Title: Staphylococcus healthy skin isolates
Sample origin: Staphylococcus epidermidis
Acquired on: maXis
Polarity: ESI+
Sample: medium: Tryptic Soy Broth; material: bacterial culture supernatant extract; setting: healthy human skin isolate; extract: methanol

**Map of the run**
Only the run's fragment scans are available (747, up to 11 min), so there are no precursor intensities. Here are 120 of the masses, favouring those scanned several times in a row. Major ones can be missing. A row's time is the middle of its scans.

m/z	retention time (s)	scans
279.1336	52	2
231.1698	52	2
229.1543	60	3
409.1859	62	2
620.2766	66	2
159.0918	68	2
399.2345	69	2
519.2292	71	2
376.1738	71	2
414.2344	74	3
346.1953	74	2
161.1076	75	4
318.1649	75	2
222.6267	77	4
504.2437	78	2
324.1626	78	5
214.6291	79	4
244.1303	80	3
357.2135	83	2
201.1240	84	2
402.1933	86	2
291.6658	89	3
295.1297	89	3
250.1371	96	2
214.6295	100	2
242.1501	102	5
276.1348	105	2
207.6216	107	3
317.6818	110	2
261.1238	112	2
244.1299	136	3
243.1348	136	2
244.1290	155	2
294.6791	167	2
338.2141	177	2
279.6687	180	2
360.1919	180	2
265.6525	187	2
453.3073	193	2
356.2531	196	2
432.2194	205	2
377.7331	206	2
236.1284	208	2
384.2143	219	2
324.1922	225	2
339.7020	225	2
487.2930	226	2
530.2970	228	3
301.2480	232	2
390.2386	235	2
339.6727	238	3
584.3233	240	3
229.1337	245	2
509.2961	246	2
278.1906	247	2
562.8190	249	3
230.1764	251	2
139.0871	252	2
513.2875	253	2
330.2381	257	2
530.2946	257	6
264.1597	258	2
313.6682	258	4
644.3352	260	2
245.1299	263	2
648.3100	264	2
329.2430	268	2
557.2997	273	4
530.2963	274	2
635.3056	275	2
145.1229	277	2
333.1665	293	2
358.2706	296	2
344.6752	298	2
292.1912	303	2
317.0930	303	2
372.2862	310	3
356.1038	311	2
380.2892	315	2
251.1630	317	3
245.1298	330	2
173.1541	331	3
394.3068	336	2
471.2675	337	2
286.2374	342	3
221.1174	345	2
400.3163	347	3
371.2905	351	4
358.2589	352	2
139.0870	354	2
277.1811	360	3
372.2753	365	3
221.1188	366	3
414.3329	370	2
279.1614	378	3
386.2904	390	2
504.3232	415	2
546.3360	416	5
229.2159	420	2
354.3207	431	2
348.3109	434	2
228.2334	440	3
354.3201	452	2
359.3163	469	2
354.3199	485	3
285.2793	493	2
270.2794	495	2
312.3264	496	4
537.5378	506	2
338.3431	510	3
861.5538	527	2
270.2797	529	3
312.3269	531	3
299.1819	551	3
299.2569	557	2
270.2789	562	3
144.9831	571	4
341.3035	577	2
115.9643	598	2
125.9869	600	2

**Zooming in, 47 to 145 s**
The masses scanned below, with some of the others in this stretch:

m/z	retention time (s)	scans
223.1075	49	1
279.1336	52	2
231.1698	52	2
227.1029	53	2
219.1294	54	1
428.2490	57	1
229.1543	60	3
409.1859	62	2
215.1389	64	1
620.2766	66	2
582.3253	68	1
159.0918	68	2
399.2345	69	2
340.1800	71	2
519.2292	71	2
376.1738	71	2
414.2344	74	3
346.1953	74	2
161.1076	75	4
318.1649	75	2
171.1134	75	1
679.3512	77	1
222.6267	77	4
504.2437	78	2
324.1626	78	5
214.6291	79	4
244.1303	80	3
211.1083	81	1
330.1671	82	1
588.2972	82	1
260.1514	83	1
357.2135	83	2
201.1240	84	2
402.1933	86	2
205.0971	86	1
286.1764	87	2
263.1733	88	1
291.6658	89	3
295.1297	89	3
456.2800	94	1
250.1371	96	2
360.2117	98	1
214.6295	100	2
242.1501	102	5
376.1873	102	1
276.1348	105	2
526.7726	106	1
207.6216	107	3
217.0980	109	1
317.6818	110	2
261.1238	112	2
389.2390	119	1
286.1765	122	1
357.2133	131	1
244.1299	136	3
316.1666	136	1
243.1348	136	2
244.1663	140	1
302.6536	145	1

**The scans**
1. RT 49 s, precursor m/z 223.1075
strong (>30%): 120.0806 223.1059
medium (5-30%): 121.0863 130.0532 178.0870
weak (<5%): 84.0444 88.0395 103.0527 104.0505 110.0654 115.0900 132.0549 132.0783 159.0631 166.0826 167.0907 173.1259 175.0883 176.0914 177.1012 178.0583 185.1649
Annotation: Ion C11H15N2O3+, likely [M+H]+ of C11H14N2O3; structure open. Confidence 0.84. Class: Carboxylic acids and derivatives.
Peak formulas, by exact mass: 120.0806 C8H10N+; 178.0870 C10H12NO2+ (loss of CH3NO); 223.1059 C11H15N2O3+ precursor
Ranked candidates for C11H14N2O3 [M+H]+: Glycyl-phenylalanine, NCC(=O)NC(Cc1ccccc1)C(=O)O: 25%; 2-(methylcarbamoylamino)-3-phenylpropanoic acid, CNC(=O)NC(Cc1ccccc1)C(=O)O: 6%; not listed: 69%

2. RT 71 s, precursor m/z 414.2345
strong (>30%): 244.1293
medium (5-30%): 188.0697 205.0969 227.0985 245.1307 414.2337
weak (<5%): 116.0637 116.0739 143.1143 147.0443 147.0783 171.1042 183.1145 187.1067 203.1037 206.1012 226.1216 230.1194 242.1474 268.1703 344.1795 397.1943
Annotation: Ion C18H32N5O6+, likely [M+H]+ of C18H31N5O6; structure open. Confidence 0.96. Class: Polypeptides.
Peak formulas, by exact mass: 188.0697 C11H10NO2+; 205.0969 C11H13N2O2+; 227.0985 C5H15N4O6+; 244.1293 C10H18N3O4+; 414.2337 C18H32N5O6+ precursor
Ranked candidates for C18H31N5O6 [M+H]+: CC(N)C(=O)NC(C(=O)N1CCCC1C(=O)NC(CCC(N)=O)C(=O)O)C(C)C (in silico): 6%; CCC(C)C(NC(=O)CN)C(=O)N1CCCC1C(=O)NC(CCC(N)=O)C(=O)O (in silico): 6%; CC(C)CC(NC(=O)CN)C(=O)N1CCCC1C(=O)NC(CCC(N)=O)C(=O)O (in silico): 4%; not listed: 84%

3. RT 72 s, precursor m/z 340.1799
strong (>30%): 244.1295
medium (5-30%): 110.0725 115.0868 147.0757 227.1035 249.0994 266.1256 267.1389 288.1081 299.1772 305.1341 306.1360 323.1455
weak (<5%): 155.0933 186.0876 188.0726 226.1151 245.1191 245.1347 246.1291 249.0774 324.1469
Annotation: [M+H]+ of C18H21N5O2; a weak lead is Alogliptin, Cn1c(=O)cc(N2CCCC(N)C2)n(Cc2ccccc2C#N)c1=O or something close to it. This scan alone may not settle the call. Confidence 0.61.
Peak formulas, by exact mass: 115.0868 C5H11N2O+; 155.0933 C6H11N4O+; 188.0726 C11H10NO2+; 249.0994 C16H13N2O+ (loss of C2H9N3O); 266.1256 C16H16N3O+ (loss of C2H6N2O)
Ranked candidates for C18H21N5O2 [M+H]+: Alogliptin, Cn1c(=O)cc(N2CCCC(N)C2)n(Cc2ccccc2C#N)c1=O: 31%; not listed: 69%

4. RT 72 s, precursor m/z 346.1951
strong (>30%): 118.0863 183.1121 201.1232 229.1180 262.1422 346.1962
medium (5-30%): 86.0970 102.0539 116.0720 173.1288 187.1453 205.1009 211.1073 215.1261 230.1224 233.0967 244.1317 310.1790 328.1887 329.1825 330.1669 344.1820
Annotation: [M+H]+ of C15H27N3O6; a weak lead is Glu-Val-Val, CC(C)C(NC(=O)C(NC(=O)C(N)CCC(=O)O)C(C)C)C(=O)O or something close to it. Confidence 0.51.
Peak formulas, by exact mass: 86.0970 C5H12N+; 102.0539 C4H8NO2+; 116.0720 C5H10NO2+; 118.0863 C5H12NO2+; 173.1288 C8H17N2O2+; 183.1121 C9H15N2O2+; 187.1453 C9H19N2O2+; 201.1232 C9H17N2O3+; 211.1073 C10H15N2O3+; 229.1180 C10H17N2O4+; 244.1317 C10H18N3O4+; 310.1790 C15H24N3O4+ (loss of 2 H2O); 328.1887 C15H26N3O5+ (loss of H2O); 330.1669 C14H24N3O6+ (loss of CH4); 346.1962 C15H28N3O6+ precursor
Ranked candidates for C15H27N3O6 [M+H]+: Glu-Val-Val, CC(C)C(NC(=O)C(NC(=O)C(N)CCC(=O)O)C(C)C)C(=O)O: 36%; not listed: 64%

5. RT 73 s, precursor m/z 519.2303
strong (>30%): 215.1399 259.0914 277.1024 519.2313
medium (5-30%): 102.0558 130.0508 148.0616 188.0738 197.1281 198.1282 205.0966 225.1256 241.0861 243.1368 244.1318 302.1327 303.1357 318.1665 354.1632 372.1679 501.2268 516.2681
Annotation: Ion C21H35N4O11+, likely [M+H]+ of C21H34N4O11; structure open. Confidence 0.95. Class: Polypeptides.
Peak formulas, by exact mass: 102.0558 C4H8NO2+; 130.0508 C5H8NO3+; 148.0616 C5H10NO4+; 197.1281 C10H17N2O2+; 198.1282 C14H16N+; 205.0966 C11H13N2O2+; 215.1399 C10H19N2O3+; 241.0861 C15H13O3+; 243.1368 C16H19O2+; 259.0914 C10H15N2O6+; 277.1024 C10H17N2O7+; 302.1327 C12H20N3O6+; 354.1632 C16H24N3O6+; 519.2313 C21H35N4O11+ precursor

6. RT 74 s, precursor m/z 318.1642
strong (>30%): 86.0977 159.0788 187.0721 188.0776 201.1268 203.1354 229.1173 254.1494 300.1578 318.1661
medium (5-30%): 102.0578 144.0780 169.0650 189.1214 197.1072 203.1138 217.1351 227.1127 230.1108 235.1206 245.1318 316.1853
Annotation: Tentative composition C13H24N3O6+. This scan alone may not settle the call. Confidence 0.75.
Peak formulas, by exact mass: 86.0977 C5H12N+; 169.0650 C12H9O+; 187.0721 C7H11N2O4+; 189.1214 C8H17N2O3+; 229.1173 C10H17N2O4+ (loss of C3H7NO2); 230.1108 C9H16N3O4+ (loss of C4H8O2); 254.1494 C12H20N3O3+ (loss of CH2O2 + H2O); 300.1578 C13H22N3O5+ (loss of H2O); 318.1661 C13H24N3O6+ precursor
Ranked candidates for C13H23N3O6 [M+H]+: Glu-Gly-Ile, CCC(C)C(NC(=O)CNC(=O)C(N)CCC(=O)O)C(=O)O: 12%; Glu-Gly-Leu, CC(C)CC(NC(=O)CNC(=O)C(N)CCC(=O)O)C(=O)O: 4%; not listed: 84%

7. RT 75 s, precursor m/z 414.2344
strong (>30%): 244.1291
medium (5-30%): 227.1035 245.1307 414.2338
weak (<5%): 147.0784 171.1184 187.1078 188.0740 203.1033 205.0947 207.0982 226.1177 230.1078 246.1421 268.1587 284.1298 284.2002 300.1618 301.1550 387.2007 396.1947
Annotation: Ion C18H32N5O6+, likely [M+H]+ of C18H31N5O6; structure open. Confidence 0.99. Class: Polypeptides.
Peak formulas, by exact mass: 227.1035 C10H15N2O4+; 244.1291 C10H18N3O4+; 414.2338 C18H32N5O6+ precursor
Ranked candidates for C18H31N5O6 [M+H]+: CC(N)C(=O)NC(C(=O)N1CCCC1C(=O)NC(CCC(N)=O)C(=O)O)C(C)C (in silico): 6%; CCC(C)C(NC(=O)CN)C(=O)N1CCCC1C(=O)NC(CCC(N)=O)C(=O)O (in silico): 6%; CC(C)CC(NC(=O)CN)C(=O)N1CCCC1C(=O)NC(CCC(N)=O)C(=O)O (in silico): 4%; not listed: 84%

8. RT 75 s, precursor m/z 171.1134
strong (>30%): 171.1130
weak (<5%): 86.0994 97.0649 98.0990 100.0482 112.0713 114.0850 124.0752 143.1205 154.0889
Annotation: Ion formula C8H15N2O2+; adduct and structure open. This scan alone may not settle the call.

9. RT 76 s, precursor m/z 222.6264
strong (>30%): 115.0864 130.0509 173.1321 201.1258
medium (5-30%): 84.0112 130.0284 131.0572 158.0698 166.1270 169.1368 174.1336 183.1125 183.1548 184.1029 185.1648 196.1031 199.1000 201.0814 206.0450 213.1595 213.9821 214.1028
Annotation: Unknown.

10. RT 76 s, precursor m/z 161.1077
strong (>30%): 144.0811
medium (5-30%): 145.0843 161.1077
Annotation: Tentatively Tryptamine, NCCc1c[nH]c2ccccc12 (C10H12N2, [M+H]+). Confidence 0.69. Class: Indoles and derivatives.
Peak formulas, by exact mass: 144.0811 C10H10N+ (loss of NH3); 161.1077 C10H13N2+ precursor
Ranked candidates for C10H12N2 [M+H]+: Tryptamine, NCCc1c[nH]c2ccccc12: 69%; not listed: 31%

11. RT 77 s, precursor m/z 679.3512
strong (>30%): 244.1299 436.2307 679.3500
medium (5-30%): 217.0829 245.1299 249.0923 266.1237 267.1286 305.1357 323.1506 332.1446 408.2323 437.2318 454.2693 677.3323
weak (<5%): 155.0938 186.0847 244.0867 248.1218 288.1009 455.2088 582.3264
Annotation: Ion C29H47N10O9+, likely [M+H]+ of C29H46N10O9; structure open. This scan alone may not settle the call. Confidence 0.74.
Peak formulas, by exact mass: 582.3264 C26H44N7O8+ (loss of C3H3N3O); 679.3500 C29H47N10O9+ precursor
Ranked candidates for C29H46N10O9 [M+H]+: CC(C)CC(NC(=O)CNC(=O)C(CCC(N)=O)NC(=O)C(N)Cc1cnc[nH]1)C(=O)N1CCCC1C(=O)NC(CCC(N)=O)C(=O)O: 10%; CCC(C)C(NC(=O)CNC(=O)C(CCC(N)=O)NC(=O)C(N)Cc1cnc[nH]1)C(=O)N1CCCC1C(=O)NC(CCC(N)=O)C(=O)O (in silico): 3%; not listed: 87%

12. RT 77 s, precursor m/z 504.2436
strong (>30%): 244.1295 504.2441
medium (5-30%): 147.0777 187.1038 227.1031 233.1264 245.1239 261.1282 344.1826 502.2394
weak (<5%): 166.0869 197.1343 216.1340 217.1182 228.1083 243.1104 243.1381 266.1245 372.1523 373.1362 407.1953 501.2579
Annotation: Ion C24H34N5O7+, likely [M+H]+ of C24H33N5O7; structure open. Confidence 0.93. Class: Polypeptides. This scan alone may not settle the call.
Peak formulas, by exact mass: 147.0777 C5H11N2O3+; 227.1031 C10H15N2O4+; 243.1381 C16H19O2+; 244.1295 C10H18N3O4+; 245.1239 C9H17N4O4+; 261.1282 C19H17O+
Ranked candidates for C24H33N5O7 [M+H]+: NC(=O)CCC(NC(=O)C1CCCN1C(=O)C(Cc1ccc(O)cc1)NC(=O)C1CCCN1)C(=O)O (in silico): 19%; not listed: 81%

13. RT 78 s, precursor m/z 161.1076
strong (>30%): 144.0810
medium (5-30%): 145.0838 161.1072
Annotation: Tentatively Tryptamine, NCCc1c[nH]c2ccccc12 (C10H12N2, [M+H]+). Confidence 0.69. Class: Indoles and derivatives.
Peak formulas, by exact mass: 144.0810 C10H10N+ (loss of NH3); 161.1072 C10H13N2+ precursor
Ranked candidates for C10H12N2 [M+H]+: Tryptamine, NCCc1c[nH]c2ccccc12: 69%; not listed: 31%

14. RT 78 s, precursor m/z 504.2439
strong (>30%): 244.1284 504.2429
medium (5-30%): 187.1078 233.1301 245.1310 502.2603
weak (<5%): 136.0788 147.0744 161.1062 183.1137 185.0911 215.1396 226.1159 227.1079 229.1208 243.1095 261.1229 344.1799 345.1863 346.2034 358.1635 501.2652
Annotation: Ion C24H34N5O7+, likely [M+H]+ of C24H33N5O7; structure open. Confidence 0.94. Class: Polypeptides.
Peak formulas, by exact mass: 187.1078 C8H15N2O3+; 244.1284 C10H18N3O4+; 504.2429 C24H34N5O7+ precursor
Ranked candidates for C24H33N5O7 [M+H]+: NC(=O)CCC(NC(=O)C1CCCN1C(=O)C(Cc1ccc(O)cc1)NC(=O)C1CCCN1)C(=O)O (in silico): 22%; not listed: 78%

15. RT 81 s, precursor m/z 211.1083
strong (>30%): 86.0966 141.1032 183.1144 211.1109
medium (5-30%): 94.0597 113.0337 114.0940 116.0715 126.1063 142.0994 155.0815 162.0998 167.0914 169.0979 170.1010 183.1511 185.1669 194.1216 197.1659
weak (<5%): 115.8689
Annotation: Ion C10H15N2O3+, likely [M+H]+ of C10H14N2O3; structure open. This scan alone may not settle the call. Confidence 0.75.
Peak formulas, by exact mass: 86.0966 C5H12N+; 113.0337 C4H5N2O2+ (loss of C6H10O); 116.0715 C5H10NO2+ (loss of C5H5NO); 141.1032 C7H13N2O+ (loss of C3H2O2); 155.0815 C7H11N2O2+ (loss of C3H4O); 169.0979 C8H13N2O2+ (loss of C2H2O); 183.1144 C9H15N2O2+ (loss of CO)

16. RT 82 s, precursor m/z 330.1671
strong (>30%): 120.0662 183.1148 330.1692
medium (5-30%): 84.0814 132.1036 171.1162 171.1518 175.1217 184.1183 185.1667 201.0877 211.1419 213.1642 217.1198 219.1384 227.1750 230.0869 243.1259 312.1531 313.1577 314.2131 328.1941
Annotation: Tentative composition C14H24N3O6+. This scan alone may not settle the call. Confidence 0.68.
Peak formulas, by exact mass: 84.0814 C5H10N+; 120.0662 C4H10NO3+; 132.1036 C6H14NO2+; 171.1162 C13H15+; 175.1217 C11H15N2+; 185.1667 C10H21N2O+; 201.0877 C8H13N2O4+; 211.1419 C11H19N2O2+; 217.1198 C9H17N2O4+; 227.1750 C12H23N2O2+; 312.1531 C14H22N3O5+ (loss of H2O); 330.1692 C14H24N3O6+ precursor

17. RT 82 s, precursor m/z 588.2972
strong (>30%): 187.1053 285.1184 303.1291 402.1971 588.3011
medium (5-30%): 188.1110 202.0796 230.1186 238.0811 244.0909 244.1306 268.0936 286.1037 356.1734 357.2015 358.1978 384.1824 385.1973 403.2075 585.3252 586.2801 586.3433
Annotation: Tentative composition C24H42N7O10+. Confidence 0.78.

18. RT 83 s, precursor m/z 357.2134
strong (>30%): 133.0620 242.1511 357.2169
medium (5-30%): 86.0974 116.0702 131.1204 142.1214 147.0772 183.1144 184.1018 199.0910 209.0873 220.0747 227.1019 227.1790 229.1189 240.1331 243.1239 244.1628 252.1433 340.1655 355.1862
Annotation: Fragments with one fitting formula: 116.0702 C5H10NO2+, 86.0974 C5H12N+. Possible markers: 86.0974 (leucine or isoleucine immonium).

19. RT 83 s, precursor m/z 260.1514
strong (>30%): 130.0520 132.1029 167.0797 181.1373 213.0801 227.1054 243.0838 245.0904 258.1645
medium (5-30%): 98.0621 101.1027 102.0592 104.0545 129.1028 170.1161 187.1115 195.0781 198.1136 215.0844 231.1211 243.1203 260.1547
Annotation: Tentative composition C12H22NO5+. This scan alone may not settle the call. Much of the strong signal is not assigned to this ion.

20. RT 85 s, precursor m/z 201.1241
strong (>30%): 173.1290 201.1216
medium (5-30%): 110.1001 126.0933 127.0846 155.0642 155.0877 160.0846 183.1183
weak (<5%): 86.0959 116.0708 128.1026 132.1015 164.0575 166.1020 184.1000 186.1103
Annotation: Ion C9H17N2O3+, likely [M+H]+ of C9H16N2O3; structure open. Confidence 0.86. Class: Carboxylic acids and derivatives. This scan alone may not settle the call.
Peak formulas, by exact mass: 86.0959 C5H12N+; 116.0708 C5H10NO2+ (loss of C4H7NO); 127.0846 C6H11N2O+ (loss of C3H6O2); 132.1015 C6H14NO2+ (loss of C3H3NO); 173.1290 C8H17N2O2+ (loss of CO); 201.1216 C9H17N2O3+ precursor
Ranked candidates for C9H16N2O3 [M+H]+: CC(C)CC1N=C(O)C(CO)N=C1O: 26%; Cyclo-(Ile-Ser), CCC(C)C1NC(=O)C(CO)NC1=O: 12%; 1,3-diethyl-6-(hydroxymethyl)piperazine-2,5-dione, CCC1NC(=O)C(CO)N(CC)C1=O: 5%; not listed: 57%

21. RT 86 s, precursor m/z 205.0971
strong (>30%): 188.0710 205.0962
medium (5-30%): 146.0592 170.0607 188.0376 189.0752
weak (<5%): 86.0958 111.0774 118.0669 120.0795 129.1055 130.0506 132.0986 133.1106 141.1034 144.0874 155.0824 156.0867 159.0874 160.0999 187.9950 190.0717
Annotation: Likely Tryptophan, NC(Cc1c[nH]c2ccccc12)C(=O)O (C11H12N2O2, [M+H]+). Confidence 0.80. Class: Indoles and derivatives.
Peak formulas, by exact mass: 146.0592 C9H8NO+ (loss of C2H5NO); 170.0607 C11H8NO+ (loss of H2O + NH3); 188.0710 C11H10NO2+ (loss of NH3); 205.0962 C11H13N2O2+ precursor
Ranked candidates for C11H12N2O2 [M+H]+: Tryptophan, NC(Cc1c[nH]c2ccccc12)C(=O)O: 80%; not listed: 20%

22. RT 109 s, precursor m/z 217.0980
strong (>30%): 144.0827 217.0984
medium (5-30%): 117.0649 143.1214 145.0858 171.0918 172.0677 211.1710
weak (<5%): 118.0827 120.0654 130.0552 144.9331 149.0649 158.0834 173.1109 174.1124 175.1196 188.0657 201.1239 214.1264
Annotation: Tentative composition C12H13N2O2+.

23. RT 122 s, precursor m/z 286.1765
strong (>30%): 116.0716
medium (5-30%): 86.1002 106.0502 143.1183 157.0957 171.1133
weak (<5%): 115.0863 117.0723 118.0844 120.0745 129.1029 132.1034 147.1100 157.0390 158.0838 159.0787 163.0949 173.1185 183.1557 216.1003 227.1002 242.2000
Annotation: Ion C13H24N3O4+, likely [M+H]+ of C13H23N3O4; structure open. Confidence 0.93. Class: Carboxylic acids and derivatives.
Peak formulas, by exact mass: 106.0502 C3H8NO3+; 116.0716 C5H10NO2+; 143.1183 C7H15N2O+; 157.0957 C7H13N2O2+; 171.1133 C8H15N2O2+
Ranked candidates for C13H23N3O4 [M+H]+: Gly-Leu-Pro, CC(C)CC(NC(=O)CN)C(=O)N1CCCC1C(=O)O: 26%; Gly-Ile-Pro, CCC(C)C(NC(=O)CN)C(=O)N1CCCC1C(=O)O: 11%; CC(C)CC(N)C(=O)NCC(=O)N1CCCC1C(=O)O: 5%; not listed: 58%

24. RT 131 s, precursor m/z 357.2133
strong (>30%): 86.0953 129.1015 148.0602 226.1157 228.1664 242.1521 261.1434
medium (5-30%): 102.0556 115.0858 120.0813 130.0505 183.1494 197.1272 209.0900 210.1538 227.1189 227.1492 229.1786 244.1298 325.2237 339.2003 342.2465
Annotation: Ion formula C16H29N4O5+; adduct and structure open. Confidence 0.94.
Peak formulas, by exact mass: 86.0953 C5H12N+; 102.0556 C4H8NO2+; 115.0858 C5H11N2O+; 120.0813 C8H10N+; 129.1015 C6H13N2O+; 130.0505 C5H8NO3+; 148.0602 C5H10NO4+; 183.1494 C10H19N2O+; 197.1272 C10H17N2O2+; 226.1157 C10H16N3O3+; 227.1492 C10H19N4O2+; 229.1786 C13H25O3+; 244.1298 C10H18N3O4+; 261.1434 C11H21N2O5+ (loss of C5H8N2); 339.2003 C16H27N4O4+ (loss of H2O)

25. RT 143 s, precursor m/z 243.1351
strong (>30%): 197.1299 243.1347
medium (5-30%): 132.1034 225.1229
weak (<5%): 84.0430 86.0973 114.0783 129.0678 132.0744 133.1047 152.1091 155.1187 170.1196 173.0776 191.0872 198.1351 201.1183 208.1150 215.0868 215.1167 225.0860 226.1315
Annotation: Ion formula C11H19N2O4+; adduct and structure open. Confidence 0.92. Class: Carboxylic acids and derivatives.
Peak formulas, by exact mass: 84.0430 C4H6NO+; 86.0973 C5H12N+; 132.1034 C6H14NO2+; 197.1299 C10H17N2O2+ (loss of CH2O2); 225.1229 C11H17N2O3+ (loss of H2O); 243.1347 C11H19N2O4+ precursor

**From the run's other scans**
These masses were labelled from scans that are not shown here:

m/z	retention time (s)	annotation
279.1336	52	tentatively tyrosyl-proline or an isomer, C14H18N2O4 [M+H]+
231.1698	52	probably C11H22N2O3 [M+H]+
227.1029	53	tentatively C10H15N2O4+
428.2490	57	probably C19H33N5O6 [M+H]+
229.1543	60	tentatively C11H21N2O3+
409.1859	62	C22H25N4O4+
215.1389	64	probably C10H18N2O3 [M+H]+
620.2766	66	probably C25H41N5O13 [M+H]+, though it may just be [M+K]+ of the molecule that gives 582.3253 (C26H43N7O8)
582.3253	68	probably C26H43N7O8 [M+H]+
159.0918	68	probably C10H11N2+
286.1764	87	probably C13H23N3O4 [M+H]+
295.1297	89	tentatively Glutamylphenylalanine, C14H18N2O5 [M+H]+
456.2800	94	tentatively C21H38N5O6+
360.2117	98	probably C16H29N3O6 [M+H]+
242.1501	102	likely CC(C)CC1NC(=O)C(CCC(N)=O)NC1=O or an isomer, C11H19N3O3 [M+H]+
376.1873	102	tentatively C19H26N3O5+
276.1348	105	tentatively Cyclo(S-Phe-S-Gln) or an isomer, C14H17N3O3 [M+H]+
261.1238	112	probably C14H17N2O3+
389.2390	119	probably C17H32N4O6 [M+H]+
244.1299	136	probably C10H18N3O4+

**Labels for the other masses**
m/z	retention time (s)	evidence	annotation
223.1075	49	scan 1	probably C11H14N2O3 [M+H]+
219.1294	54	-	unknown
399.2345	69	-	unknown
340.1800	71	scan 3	tentatively Alogliptin or an isomer, C18H21N5O2 [M+H]+
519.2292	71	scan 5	probably C21H34N4O11 [M+H]+
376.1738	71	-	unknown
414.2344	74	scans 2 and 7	probably C18H31N5O6 [M+H]+
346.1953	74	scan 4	tentatively Glu-Val-Val or an isomer, C15H27N3O6 [M+H]+
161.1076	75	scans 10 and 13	tentatively Tryptamine, C10H12N2 [M+H]+
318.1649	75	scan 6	tentatively C13H24N3O6+
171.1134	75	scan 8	probably C8H15N2O2+
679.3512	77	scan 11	probably C29H46N10O9 [M+H]+
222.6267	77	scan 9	unknown
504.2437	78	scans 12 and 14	probably C24H33N5O7 [M+H]+
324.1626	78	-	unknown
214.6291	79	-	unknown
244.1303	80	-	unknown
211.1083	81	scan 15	probably C10H14N2O3 [M+H]+
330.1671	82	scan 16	tentatively C14H24N3O6+
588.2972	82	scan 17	tentatively C24H42N7O10+
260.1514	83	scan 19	tentatively C12H22NO5+ (the spectrum may be mixed)
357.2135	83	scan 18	unknown
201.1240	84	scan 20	probably C9H16N2O3 [M+H]+
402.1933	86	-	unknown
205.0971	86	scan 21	likely Tryptophan, C11H12N2O2 [M+H]+
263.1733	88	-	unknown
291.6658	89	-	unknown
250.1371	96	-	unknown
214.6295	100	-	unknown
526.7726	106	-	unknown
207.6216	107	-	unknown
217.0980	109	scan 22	tentatively C12H13N2O2+
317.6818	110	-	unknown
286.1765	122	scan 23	probably C13H23N3O4 [M+H]+
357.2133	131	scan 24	C16H29N4O5+
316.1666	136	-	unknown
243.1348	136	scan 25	C11H19N2O4+
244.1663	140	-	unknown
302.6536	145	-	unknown